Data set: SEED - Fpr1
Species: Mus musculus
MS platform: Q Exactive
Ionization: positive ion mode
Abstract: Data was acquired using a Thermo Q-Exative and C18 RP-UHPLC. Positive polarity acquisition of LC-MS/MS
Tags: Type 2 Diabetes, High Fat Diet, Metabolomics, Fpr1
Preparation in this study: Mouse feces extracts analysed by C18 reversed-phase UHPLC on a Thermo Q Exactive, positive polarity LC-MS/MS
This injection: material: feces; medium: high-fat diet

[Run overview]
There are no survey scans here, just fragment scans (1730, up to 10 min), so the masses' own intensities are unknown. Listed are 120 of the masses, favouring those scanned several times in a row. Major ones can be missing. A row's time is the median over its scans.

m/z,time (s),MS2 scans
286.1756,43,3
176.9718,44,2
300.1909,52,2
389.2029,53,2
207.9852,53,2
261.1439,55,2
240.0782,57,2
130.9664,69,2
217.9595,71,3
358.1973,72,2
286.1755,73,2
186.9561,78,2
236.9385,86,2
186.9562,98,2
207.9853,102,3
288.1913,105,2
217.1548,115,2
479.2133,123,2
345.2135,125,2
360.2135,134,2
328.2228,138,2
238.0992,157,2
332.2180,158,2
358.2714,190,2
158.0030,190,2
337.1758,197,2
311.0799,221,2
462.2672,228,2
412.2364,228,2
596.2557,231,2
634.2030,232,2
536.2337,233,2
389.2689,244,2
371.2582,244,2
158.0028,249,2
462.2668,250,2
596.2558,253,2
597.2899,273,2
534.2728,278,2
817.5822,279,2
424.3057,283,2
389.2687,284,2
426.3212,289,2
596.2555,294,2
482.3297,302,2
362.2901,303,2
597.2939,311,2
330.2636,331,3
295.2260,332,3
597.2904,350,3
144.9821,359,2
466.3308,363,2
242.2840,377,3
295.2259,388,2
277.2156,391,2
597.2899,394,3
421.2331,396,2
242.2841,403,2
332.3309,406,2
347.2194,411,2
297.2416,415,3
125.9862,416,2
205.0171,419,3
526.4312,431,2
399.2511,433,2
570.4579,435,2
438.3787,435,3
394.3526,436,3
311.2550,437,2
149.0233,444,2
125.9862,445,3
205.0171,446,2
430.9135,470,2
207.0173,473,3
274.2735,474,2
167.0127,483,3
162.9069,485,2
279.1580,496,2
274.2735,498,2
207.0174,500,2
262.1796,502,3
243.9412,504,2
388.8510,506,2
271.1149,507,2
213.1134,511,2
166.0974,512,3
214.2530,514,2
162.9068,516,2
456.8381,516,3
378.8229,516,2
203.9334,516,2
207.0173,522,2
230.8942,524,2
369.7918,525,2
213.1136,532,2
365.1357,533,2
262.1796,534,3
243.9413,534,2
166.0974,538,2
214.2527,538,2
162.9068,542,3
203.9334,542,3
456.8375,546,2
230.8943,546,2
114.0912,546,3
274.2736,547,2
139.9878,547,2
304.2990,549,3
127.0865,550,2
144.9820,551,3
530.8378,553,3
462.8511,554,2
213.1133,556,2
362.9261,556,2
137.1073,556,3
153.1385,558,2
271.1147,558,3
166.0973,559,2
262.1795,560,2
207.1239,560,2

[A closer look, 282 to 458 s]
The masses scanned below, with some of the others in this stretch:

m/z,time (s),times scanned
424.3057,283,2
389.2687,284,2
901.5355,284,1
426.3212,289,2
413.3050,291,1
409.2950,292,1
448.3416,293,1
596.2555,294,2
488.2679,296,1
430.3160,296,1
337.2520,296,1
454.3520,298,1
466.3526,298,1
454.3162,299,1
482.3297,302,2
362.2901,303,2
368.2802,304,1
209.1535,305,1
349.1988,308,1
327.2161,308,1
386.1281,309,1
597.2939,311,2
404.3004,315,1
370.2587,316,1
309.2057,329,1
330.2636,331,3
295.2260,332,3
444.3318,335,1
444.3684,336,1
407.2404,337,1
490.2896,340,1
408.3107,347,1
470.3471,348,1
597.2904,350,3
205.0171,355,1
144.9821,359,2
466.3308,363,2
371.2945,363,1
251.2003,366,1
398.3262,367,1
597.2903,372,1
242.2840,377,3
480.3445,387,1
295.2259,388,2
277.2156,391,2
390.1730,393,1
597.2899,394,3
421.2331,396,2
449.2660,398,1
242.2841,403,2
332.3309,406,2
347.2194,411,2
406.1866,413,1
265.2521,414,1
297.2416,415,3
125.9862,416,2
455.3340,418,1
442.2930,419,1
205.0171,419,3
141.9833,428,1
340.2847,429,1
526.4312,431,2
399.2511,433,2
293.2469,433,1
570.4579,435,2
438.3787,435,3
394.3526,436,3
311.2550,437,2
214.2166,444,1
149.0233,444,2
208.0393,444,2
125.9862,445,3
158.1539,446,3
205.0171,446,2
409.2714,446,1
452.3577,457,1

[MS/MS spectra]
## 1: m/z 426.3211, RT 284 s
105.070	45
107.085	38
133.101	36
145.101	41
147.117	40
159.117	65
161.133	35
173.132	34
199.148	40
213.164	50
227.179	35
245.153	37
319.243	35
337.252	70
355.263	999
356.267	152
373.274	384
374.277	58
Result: C24H40O5, seen as [M+NH4]+. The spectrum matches cholic acid, CC(CCC(=O)O)C1CCC2C3C(O)CC4CC(O)CCC4(C)C3CC(O)C12C (MSI level 2).
Peaks: m/z 105.070 C8H9+; m/z 107.085 C8H11+; m/z 133.101 C10H13+; m/z 145.101 C11H13+; m/z 147.117 C11H15+; m/z 159.117 C12H15+; m/z 161.133 C12H17+; m/z 173.132 C13H17+; m/z 199.148 C15H19+; m/z 213.164 C16H21+; m/z 227.179 C17H23+; m/z 337.252 C24H33O+; m/z 355.263 C24H35O2+; m/z 373.274 C24H37O3+ (loss of 2 H2O + NH3)

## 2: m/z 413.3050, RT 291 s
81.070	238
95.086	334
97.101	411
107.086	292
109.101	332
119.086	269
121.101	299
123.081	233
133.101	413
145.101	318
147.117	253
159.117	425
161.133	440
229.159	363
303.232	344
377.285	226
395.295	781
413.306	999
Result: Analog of Elemonic acid (CC(C)=CCCC(C(=O)O)C1CCC2(C)C3=C(CCC12C)C1(C)CCC(=O)C(C)(C)C1CC3); mass difference -42.0470, -C3H6. Ion C27H41O3+, neutral C27H40O3. The link is tentative.
Peaks: m/z 81.070 C6H9+; m/z 95.086 C7H11+; m/z 107.086 C8H11+; m/z 109.101 C8H13+; m/z 119.086 C9H11+; m/z 121.101 C9H13+; m/z 133.101 C10H13+; m/z 145.101 C11H13+; m/z 147.117 C11H15+; m/z 159.117 C12H15+; m/z 161.133 C12H17+; m/z 229.159 C16H21O+; m/z 377.285 C27H37O+ (loss of 2 H2O); m/z 395.295 C27H39O2+ (loss of H2O); m/z 413.306 C27H41O3+ (precursor)

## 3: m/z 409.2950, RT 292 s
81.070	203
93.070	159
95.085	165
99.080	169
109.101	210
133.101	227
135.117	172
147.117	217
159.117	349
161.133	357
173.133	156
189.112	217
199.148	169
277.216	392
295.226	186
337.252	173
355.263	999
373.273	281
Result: Elutes with scan 1, and the two masses fit one molecule, C24H40O5, as [M+NH4]+ there and [M+H]+ here. The ion is then C24H41O5+.
Peaks: m/z 81.070 C6H9+; m/z 93.070 C7H9+; m/z 95.085 C7H11+; m/z 99.080 C6H11O+; m/z 109.101 C8H13+; m/z 133.101 C10H13+; m/z 135.117 C10H15+; m/z 147.117 C11H15+; m/z 159.117 C12H15+; m/z 161.133 C12H17+; m/z 173.133 C13H17+; m/z 189.112 C9H17O4+; m/z 199.148 C15H19+; m/z 277.216 C18H29O2+; m/z 337.252 C24H33O+; m/z 355.263 C24H35O2+ (loss of 3 H2O); m/z 373.273 C24H37O3+ (loss of 2 H2O)

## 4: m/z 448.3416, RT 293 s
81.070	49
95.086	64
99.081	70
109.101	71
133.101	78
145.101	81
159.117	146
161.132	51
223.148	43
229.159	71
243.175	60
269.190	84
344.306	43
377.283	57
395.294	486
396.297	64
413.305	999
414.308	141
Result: [M+NH4]+ of C27H42O4; a weak lead is CC(CCCC(C)C1CCC2C3C(O)CC4=CC(=O)CCC4(C)C3CCC12C)C(=O)O or something close to it. (p = 0.56).
Possible structures for C27H42O4 [M+NH4]+ (probability): CC(CCCC(C)C1CCC2C3C(O)CC4=CC(=O)CCC4(C)C3CCC12C)C(=O)O, p=27%; not listed, p=73%
Peaks: m/z 81.070 C6H9+; m/z 95.086 C7H11+; m/z 99.081 C6H11O+; m/z 109.101 C8H13+; m/z 133.101 C10H13+; m/z 145.101 C11H13+; m/z 159.117 C12H15+; m/z 161.132 C12H17+; m/z 223.148 C17H19+; m/z 229.159 C16H21O+; m/z 243.175 C17H23O+; m/z 377.283 C27H37O+; m/z 395.294 C27H39O2+ (loss of 2 H2O + NH3); m/z 413.305 C27H41O3+ (loss of H2O + NH3)

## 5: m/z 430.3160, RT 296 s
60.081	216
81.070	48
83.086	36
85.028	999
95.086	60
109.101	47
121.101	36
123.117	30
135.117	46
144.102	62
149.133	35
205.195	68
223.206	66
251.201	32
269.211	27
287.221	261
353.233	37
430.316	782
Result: [M+H]+ of CAR 16:1;O2, C23H43NO6 (rule-based lipid annotation).
Peaks: m/z 60.081 C3H10N+; m/z 81.070 C6H9+; m/z 85.028 C4H5O2+; m/z 95.086 C7H11+; m/z 109.101 C8H13+; m/z 135.117 C10H15+; m/z 144.102 C7H14NO2+; m/z 205.195 C15H25+; m/z 223.206 C15H27O+; m/z 287.221 C16H31O4+; m/z 430.316 C23H44NO6+ (precursor)

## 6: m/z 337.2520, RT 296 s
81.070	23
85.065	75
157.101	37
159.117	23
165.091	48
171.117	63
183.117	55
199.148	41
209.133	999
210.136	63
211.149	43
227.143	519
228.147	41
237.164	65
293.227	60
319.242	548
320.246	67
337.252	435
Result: Best ion formula, uncertain: C24H33O+. Possibly formed in the source. (p = 0.84).
Peaks: m/z 85.065 C5H9O+; m/z 171.117 C13H15+; m/z 183.117 C14H15+; m/z 199.148 C15H19+; m/z 209.133 C16H17+; m/z 211.149 C16H19+; m/z 227.143 C16H19O+; m/z 237.164 C18H21+; m/z 293.227 C22H29+ (loss of C2H4O); m/z 319.242 C24H31+ (loss of H2O); m/z 337.252 C24H33O+ (precursor)

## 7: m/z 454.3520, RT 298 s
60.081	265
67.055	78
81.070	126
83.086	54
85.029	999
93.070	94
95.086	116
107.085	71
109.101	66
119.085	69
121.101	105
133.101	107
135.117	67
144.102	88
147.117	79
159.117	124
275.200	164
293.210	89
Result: [M+H]+ of CAR 19:2;O, C26H47NO5 (rule-based lipid annotation).
Peaks: m/z 60.081 C3H10N+; m/z 67.055 C5H7+; m/z 81.070 C6H9+; m/z 83.086 C6H11+; m/z 85.029 C4H5O2+; m/z 93.070 C7H9+; m/z 95.086 C7H11+; m/z 107.085 C8H11+; m/z 109.101 C8H13+; m/z 119.085 C9H11+; m/z 121.101 C9H13+; m/z 133.101 C10H13+; m/z 135.117 C10H15+; m/z 144.102 C7H14NO2+; m/z 147.117 C11H15+; m/z 159.117 C12H15+; m/z 293.210 C18H29O3+

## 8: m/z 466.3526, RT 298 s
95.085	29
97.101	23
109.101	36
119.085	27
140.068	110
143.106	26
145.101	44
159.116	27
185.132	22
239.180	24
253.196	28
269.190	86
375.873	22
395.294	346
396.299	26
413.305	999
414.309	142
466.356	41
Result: Likely formula C27H44O5 ([M+NH4]+, ion C27H48NO5+). (p = 0.93).
Possible structures for C27H44O5 [M+NH4]+ (probability): 7beta,12alpha-Dihydroxy-3-oxo-5beta-cholestan-26-oic acid, CC(CCCC(C)C1CCC2C3C(O)CC4CC(=O)CCC4(C)C3CC(O)C12C)C(=O)O, p=14%; not listed, p=86%
Peaks: m/z 145.101 C11H13+; m/z 395.294 C27H39O2+; m/z 413.305 C27H41O3+ (loss of 2 H2O + NH3); m/z 466.356 C27H48NO5+ (precursor)

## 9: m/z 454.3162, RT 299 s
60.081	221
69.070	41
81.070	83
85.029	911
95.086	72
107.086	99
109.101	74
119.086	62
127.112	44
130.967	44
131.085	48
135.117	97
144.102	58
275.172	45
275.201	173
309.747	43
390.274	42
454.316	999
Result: Fragments are those of a acylcarnitine. Mass fits CAR 18:3;O2, C25H43NO6, as [M+H]+.
Peaks: m/z 60.081 C3H10N+; m/z 69.070 C5H9+; m/z 81.070 C6H9+; m/z 85.029 C4H5O2+; m/z 95.086 C7H11+; m/z 107.086 C8H11+; m/z 109.101 C8H13+; m/z 119.086 C9H11+; m/z 127.112 C8H15O+; m/z 131.085 C10H11+; m/z 135.117 C10H15+; m/z 144.102 C7H14NO2+; m/z 275.201 C18H27O2+; m/z 454.316 C25H44NO6+ (precursor)

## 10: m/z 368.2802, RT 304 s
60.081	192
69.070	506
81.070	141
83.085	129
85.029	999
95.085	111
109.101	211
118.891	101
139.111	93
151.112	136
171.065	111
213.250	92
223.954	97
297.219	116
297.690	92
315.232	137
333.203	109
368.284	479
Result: Ion formula C21H38NO4+; adduct and structure open. (p = 0.95).
Peaks: m/z 60.081 C3H10N+; m/z 69.070 C5H9+; m/z 81.070 C6H9+; m/z 83.085 C6H11+; m/z 85.029 C4H5O2+; m/z 95.085 C7H11+; m/z 109.101 C8H13+; m/z 139.111 C9H15O+; m/z 151.112 C10H15O+; m/z 171.065 C8H11O4+; m/z 315.232 C21H31O2+ (loss of 2 H2O + NH3)

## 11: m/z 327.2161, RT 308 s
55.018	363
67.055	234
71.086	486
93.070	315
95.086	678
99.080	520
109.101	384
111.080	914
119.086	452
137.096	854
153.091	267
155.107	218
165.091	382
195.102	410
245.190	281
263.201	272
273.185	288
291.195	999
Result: Ion formula C18H31O5+; adduct and structure open. (p = 1.00).
Peaks: m/z 55.018 C3H3O+; m/z 67.055 C5H7+; m/z 71.086 C5H11+; m/z 93.070 C7H9+; m/z 95.086 C7H11+; m/z 99.080 C6H11O+; m/z 109.101 C8H13+; m/z 111.080 C7H11O+; m/z 119.086 C9H11+; m/z 137.096 C9H13O+; m/z 153.091 C9H13O2+; m/z 155.107 C9H15O2+; m/z 165.091 C10H13O2+; m/z 195.102 C11H15O3+; m/z 245.190 C17H25O+; m/z 263.201 C17H27O2+ (loss of CH2O2 + H2O); m/z 273.185 C18H25O2+ (loss of 3 H2O); m/z 291.195 C18H27O3+ (loss of 2 H2O)

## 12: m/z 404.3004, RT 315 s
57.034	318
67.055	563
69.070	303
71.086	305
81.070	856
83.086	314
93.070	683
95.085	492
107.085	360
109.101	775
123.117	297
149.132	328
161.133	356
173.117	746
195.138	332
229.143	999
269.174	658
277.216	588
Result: Likely formula C21H38O6 ([M+NH4]+, ion C21H42NO6+). (p = 0.95).
Peaks: m/z 57.034 C3H5O+; m/z 67.055 C5H7+; m/z 69.070 C5H9+; m/z 71.086 C5H11+; m/z 81.070 C6H9+; m/z 83.086 C6H11+; m/z 93.070 C7H9+; m/z 95.085 C7H11+; m/z 107.085 C8H11+; m/z 109.101 C8H13+; m/z 123.117 C9H15+; m/z 149.132 C11H17+; m/z 161.133 C12H17+; m/z 173.117 C9H17O3+; m/z 195.138 C12H19O2+; m/z 229.143 C12H21O4+; m/z 277.216 C18H29O2+

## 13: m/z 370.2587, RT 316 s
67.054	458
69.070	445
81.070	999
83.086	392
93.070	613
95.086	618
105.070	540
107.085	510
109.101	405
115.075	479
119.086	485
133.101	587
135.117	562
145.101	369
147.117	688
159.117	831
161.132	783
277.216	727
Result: Ion formula C20H36NO5+; adduct and structure open. (p = 0.93).
Peaks: m/z 67.054 C5H7+; m/z 69.070 C5H9+; m/z 81.070 C6H9+; m/z 83.086 C6H11+; m/z 93.070 C7H9+; m/z 95.086 C7H11+; m/z 105.070 C8H9+; m/z 107.085 C8H11+; m/z 109.101 C8H13+; m/z 115.075 C6H11O2+; m/z 119.086 C9H11+; m/z 133.101 C10H13+; m/z 135.117 C10H15+; m/z 145.101 C11H13+; m/z 147.117 C11H15+; m/z 159.117 C12H15+; m/z 161.132 C12H17+; m/z 277.216 C18H29O2+ (loss of C2H7NO3)

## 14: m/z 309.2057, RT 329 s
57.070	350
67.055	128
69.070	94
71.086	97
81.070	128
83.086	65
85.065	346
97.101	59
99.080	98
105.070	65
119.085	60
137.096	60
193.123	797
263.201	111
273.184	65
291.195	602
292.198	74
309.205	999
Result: Best ion formula, uncertain: C18H29O4+. (p = 0.50).
Peaks: m/z 57.070 C4H9+; m/z 67.055 C5H7+; m/z 69.070 C5H9+; m/z 71.086 C5H11+; m/z 81.070 C6H9+; m/z 83.086 C6H11+; m/z 85.065 C5H9O+; m/z 97.101 C7H13+; m/z 99.080 C6H11O+; m/z 105.070 C8H9+; m/z 119.085 C9H11+; m/z 137.096 C9H13O+; m/z 193.123 C12H17O2+; m/z 263.201 C17H27O2+ (loss of CH2O2); m/z 291.195 C18H27O3+ (loss of H2O); m/z 309.205 C18H29O4+ (precursor)

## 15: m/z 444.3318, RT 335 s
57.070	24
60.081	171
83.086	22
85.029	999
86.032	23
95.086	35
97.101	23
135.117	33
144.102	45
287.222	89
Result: [M+H]+ of CAR 17:1;O2, C24H45NO6 (rule-based lipid annotation). The places of the oxygens and of any double bond are not determined.
Peaks: m/z 60.081 C3H10N+; m/z 85.029 C4H5O2+; m/z 144.102 C7H14NO2+; m/z 287.222 C16H31O4+

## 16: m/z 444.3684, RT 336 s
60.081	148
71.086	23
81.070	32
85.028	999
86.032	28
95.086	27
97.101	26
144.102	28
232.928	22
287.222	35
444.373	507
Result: acylcarnitine; CAR 18:0;O; C25H49NO5; [M+H]+.
Peaks: m/z 60.081 C3H10N+; m/z 85.028 C4H5O2+; m/z 444.373 C25H50NO5+ (precursor)

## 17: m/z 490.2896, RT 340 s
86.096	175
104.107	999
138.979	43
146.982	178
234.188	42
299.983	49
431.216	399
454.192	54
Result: [M+Na]+ of LPC 14:0, C22H46NO7P. (p = 0.98).
Peaks: m/z 86.096 C5H12N+; m/z 104.107 C5H14NO+; m/z 138.979 C2H4O5P+; m/z 146.982 C2H5NaO4P+; m/z 431.216 C19H37NaO7P+ (loss of C3H9N)

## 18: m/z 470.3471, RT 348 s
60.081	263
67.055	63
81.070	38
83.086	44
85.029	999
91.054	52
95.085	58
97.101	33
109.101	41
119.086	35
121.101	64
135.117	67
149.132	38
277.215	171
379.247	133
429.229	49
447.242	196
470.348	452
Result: Lipid: CAR 19:2;O2 (C26H47NO6, [M+H]+).
Peaks: m/z 60.081 C3H10N+; m/z 67.055 C5H7+; m/z 83.086 C6H11+; m/z 85.029 C4H5O2+; m/z 91.054 C7H7+; m/z 95.085 C7H11+; m/z 109.101 C8H13+; m/z 121.101 C9H13+; m/z 135.117 C10H15+; m/z 277.215 C18H29O2+; m/z 470.348 C26H48NO6+ (precursor)

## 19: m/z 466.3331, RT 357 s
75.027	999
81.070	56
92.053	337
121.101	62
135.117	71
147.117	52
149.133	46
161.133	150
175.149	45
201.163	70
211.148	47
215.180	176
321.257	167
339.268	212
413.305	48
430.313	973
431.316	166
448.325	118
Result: Likely formula C27H47NO3S ([M+H]+, ion C27H48NO3S+). (p = 0.98). Likely class: Steroids and steroid derivatives.
Possible structures for C27H47NO3S [M+H]+ (probability): CSCCNC(=O)CCC(C)C1CCC2C3CCC4CC(O)CCC4(C)C3CC(O)C12C, p=43%; CSCCNC(=O)CCC(C)C1CCC2C3C(O)CC4CC(O)CCC4(C)C3CCC12C, p=19%; not listed, p=38%
Peaks: m/z 75.027 C3H7S+; m/z 81.070 C6H9+; m/z 92.053 C3H10NS+; m/z 121.101 C9H13+; m/z 135.117 C10H15+; m/z 147.117 C11H15+; m/z 149.133 C11H17+; m/z 161.133 C12H17+; m/z 175.149 C13H19+; m/z 201.163 C15H21+; m/z 211.148 C16H19+; m/z 215.180 C16H23+; m/z 321.257 C24H33+; m/z 339.268 C24H35O+; m/z 430.313 C27H44NOS+ (loss of 2 H2O); m/z 448.325 C27H46NO2S+ (loss of H2O)

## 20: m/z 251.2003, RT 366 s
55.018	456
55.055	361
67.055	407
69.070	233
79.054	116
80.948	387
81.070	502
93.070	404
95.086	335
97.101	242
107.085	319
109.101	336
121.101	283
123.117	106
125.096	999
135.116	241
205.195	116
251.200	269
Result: Ion formula C16H27O2+; adduct and structure open. (p = 1.00).
Peaks: m/z 55.018 C3H3O+; m/z 55.055 C4H7+; m/z 67.055 C5H7+; m/z 69.070 C5H9+; m/z 79.054 C6H7+; m/z 81.070 C6H9+; m/z 93.070 C7H9+; m/z 95.086 C7H11+; m/z 97.101 C7H13+; m/z 107.085 C8H11+; m/z 109.101 C8H13+; m/z 121.101 C9H13+; m/z 123.117 C9H15+; m/z 125.096 C8H13O+; m/z 135.116 C10H15+; m/z 205.195 C15H25+ (loss of CH2O2); m/z 251.200 C16H27O2+ (precursor)

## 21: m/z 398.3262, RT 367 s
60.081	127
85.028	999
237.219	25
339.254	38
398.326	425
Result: acylcarnitine; CAR 16:1; C23H43NO4; [M+H]+.
Peaks: m/z 60.081 C3H10N+; m/z 85.028 C4H5O2+; m/z 398.326 C23H44NO4+ (precursor)

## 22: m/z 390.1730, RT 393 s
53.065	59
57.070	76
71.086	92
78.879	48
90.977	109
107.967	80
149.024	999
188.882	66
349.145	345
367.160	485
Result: Small ions: 71.086 C5H11+, 57.070 C4H9+. No confident formula. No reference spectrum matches.

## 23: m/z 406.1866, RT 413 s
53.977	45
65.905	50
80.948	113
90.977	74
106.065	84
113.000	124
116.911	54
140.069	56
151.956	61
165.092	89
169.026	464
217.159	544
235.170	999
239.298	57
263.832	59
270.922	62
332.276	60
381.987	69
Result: Small ions: 165.092 C10H13O2+, 106.065 C7H8N+. No confident formula. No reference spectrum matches.

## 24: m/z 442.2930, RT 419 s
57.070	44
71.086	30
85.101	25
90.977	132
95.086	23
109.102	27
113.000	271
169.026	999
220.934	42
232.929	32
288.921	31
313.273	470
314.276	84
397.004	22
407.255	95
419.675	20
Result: [M+NH4]+ of C20H41O7P; a weak lead is CCCCCCCCCCCCCCCC(=O)OCC(O)COP(=O)(O)OC or something close to it. (p = 0.53). Likely class: Glycerophospholipids.
Peaks: m/z 57.070 C4H9+; m/z 113.000 CH6O4P+; m/z 169.026 C4H10O5P+; m/z 313.273 C19H37O3+; m/z 407.255 C20H40O6P+ (loss of H2O + NH3)

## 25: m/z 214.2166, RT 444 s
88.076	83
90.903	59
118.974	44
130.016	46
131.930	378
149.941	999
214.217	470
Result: Likely inorganic or metal-containing ion. (p = 0.80)

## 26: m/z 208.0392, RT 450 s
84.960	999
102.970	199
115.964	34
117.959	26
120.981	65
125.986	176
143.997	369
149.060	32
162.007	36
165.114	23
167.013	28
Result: Probably not a sample metabolite as such: calcium adduct ion, CaC7H10N3O2+. (p = 0.80)

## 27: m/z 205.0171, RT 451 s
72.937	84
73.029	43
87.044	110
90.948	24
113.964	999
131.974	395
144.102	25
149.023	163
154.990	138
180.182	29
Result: Likely inorganic or metal-containing ion. (p = 0.80)

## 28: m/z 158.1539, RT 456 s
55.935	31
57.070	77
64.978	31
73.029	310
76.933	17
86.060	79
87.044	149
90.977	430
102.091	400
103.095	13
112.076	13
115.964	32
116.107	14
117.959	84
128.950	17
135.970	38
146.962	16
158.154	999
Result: Best ion formula, uncertain: C9H20NO+.

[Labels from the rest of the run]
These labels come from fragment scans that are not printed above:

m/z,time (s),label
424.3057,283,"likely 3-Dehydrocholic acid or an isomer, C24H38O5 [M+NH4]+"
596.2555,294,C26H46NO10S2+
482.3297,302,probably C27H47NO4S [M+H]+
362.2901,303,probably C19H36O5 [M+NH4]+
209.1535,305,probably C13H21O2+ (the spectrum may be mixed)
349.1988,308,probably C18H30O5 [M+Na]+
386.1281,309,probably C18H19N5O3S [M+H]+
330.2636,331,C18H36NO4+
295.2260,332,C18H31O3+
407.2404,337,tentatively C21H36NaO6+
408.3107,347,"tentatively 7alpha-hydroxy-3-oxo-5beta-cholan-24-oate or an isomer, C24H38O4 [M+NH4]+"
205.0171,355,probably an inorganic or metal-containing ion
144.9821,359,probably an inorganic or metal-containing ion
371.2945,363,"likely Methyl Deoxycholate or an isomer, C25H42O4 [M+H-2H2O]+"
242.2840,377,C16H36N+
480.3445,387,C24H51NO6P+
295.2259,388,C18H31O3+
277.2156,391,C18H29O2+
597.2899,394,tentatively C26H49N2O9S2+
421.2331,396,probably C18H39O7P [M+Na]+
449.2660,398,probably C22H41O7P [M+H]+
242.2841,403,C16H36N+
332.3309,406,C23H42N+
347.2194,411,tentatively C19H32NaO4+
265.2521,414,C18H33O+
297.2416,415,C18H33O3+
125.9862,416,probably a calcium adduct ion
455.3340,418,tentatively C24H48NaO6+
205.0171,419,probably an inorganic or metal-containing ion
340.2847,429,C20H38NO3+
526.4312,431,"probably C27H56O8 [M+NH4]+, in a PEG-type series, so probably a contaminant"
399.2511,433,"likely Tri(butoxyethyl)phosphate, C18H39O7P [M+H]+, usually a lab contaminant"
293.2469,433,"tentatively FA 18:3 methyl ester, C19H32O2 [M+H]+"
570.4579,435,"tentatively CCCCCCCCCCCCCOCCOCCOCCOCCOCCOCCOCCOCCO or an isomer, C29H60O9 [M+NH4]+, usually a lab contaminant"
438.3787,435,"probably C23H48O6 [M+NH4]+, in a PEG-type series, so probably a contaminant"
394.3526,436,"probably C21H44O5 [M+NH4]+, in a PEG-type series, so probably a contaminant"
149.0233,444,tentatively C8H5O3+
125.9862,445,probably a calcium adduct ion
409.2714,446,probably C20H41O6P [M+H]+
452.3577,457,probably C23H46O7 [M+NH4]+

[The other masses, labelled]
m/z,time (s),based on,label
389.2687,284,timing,probably [M+H-H2O]+ of the molecule that gives 424.3057 (likely 3-Dehydrocholic acid or an isomer)
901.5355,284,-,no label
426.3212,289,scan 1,"putatively cholic acid, C24H40O5 [M+NH4]+"
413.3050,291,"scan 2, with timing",probably [M+H-H2O]+ of the molecule that gives 448.3416 (C27H42O4)
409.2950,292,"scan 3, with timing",probably [M+H]+ of the molecule that gives 426.3212 (putatively cholic acid)
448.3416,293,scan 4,"tentatively CC(CCCC(C)C1CCC2C3C(O)CC4=CC(=O)CCC4(C)C3CCC12C)C(=O)O or an isomer, C27H42O4 [M+NH4]+"
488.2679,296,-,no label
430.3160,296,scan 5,"CAR 16:1;O2, C23H43NO6 [M+H]+"
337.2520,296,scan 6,tentatively C24H33O+
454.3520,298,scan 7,"CAR 19:2;O, C26H47NO5 [M+H]+"
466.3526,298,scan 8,probably C27H44O5 [M+NH4]+
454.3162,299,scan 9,"CAR 18:3;O2, C25H43NO6 [M+H]+"
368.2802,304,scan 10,C21H38NO4+
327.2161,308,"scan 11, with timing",probably [M+H]+ of the molecule that gives 349.1988 (C18H30O5)
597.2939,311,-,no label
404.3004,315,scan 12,probably C21H38O6 [M+NH4]+
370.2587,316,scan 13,C20H36NO5+
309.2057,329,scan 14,tentatively C18H29O4+
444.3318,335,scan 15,"CAR 17:1;O2, C24H45NO6 [M+H]+"
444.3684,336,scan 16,"CAR 18:0;O, C25H49NO5 [M+H]+"
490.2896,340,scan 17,"LPC 14:0, C22H46NO7P [M+Na]+"
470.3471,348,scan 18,"CAR 19:2;O2, C26H47NO6 [M+H]+"
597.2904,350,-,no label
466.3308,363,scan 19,probably C27H47NO3S [M+H]+
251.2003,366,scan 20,C16H27O2+
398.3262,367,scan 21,"CAR 16:1, C23H43NO4 [M+H]+"
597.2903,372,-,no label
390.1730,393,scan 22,no label
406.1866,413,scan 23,no label
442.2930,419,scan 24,"tentatively CCCCCCCCCCCCCCCC(=O)OCC(O)COP(=O)(O)OC or an isomer, C20H41O7P [M+NH4]+"
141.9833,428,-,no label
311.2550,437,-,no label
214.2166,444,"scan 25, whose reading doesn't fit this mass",no label
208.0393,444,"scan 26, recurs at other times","probably a calcium adduct ion (perhaps background, or a peak's tail)"
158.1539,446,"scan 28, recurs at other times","tentatively C9H20NO+ (perhaps background, or a peak's tail)"
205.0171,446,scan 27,probably an inorganic or metal-containing ion

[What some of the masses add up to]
- At 283 s, 2 masses probably come from one molecule, likely 3-Dehydrocholic acid or an isomer (C24H38O5): 424.3057 [M+NH4]+ and 389.2687 [M+H-H2O]+.
- At 289 s, 2 masses probably come from one molecule, putatively cholic acid (C24H40O5): 426.3212 [M+NH4]+ and 409.2950 [M+H]+.
- At 293 s, 2 masses probably come from one molecule, tentatively CC(CCCC(C)C1CCC2C3C(O)CC4=CC(=O)CCC4(C)C3CCC12C)C(=O)O or an isomer (C27H42O4): 448.3416 [M+NH4]+ and 413.3050 [M+H-H2O]+.
- At 308 s, 2 masses probably come from one molecule, C18H30O5: 349.1988 [M+Na]+ and 327.2161 [M+H]+.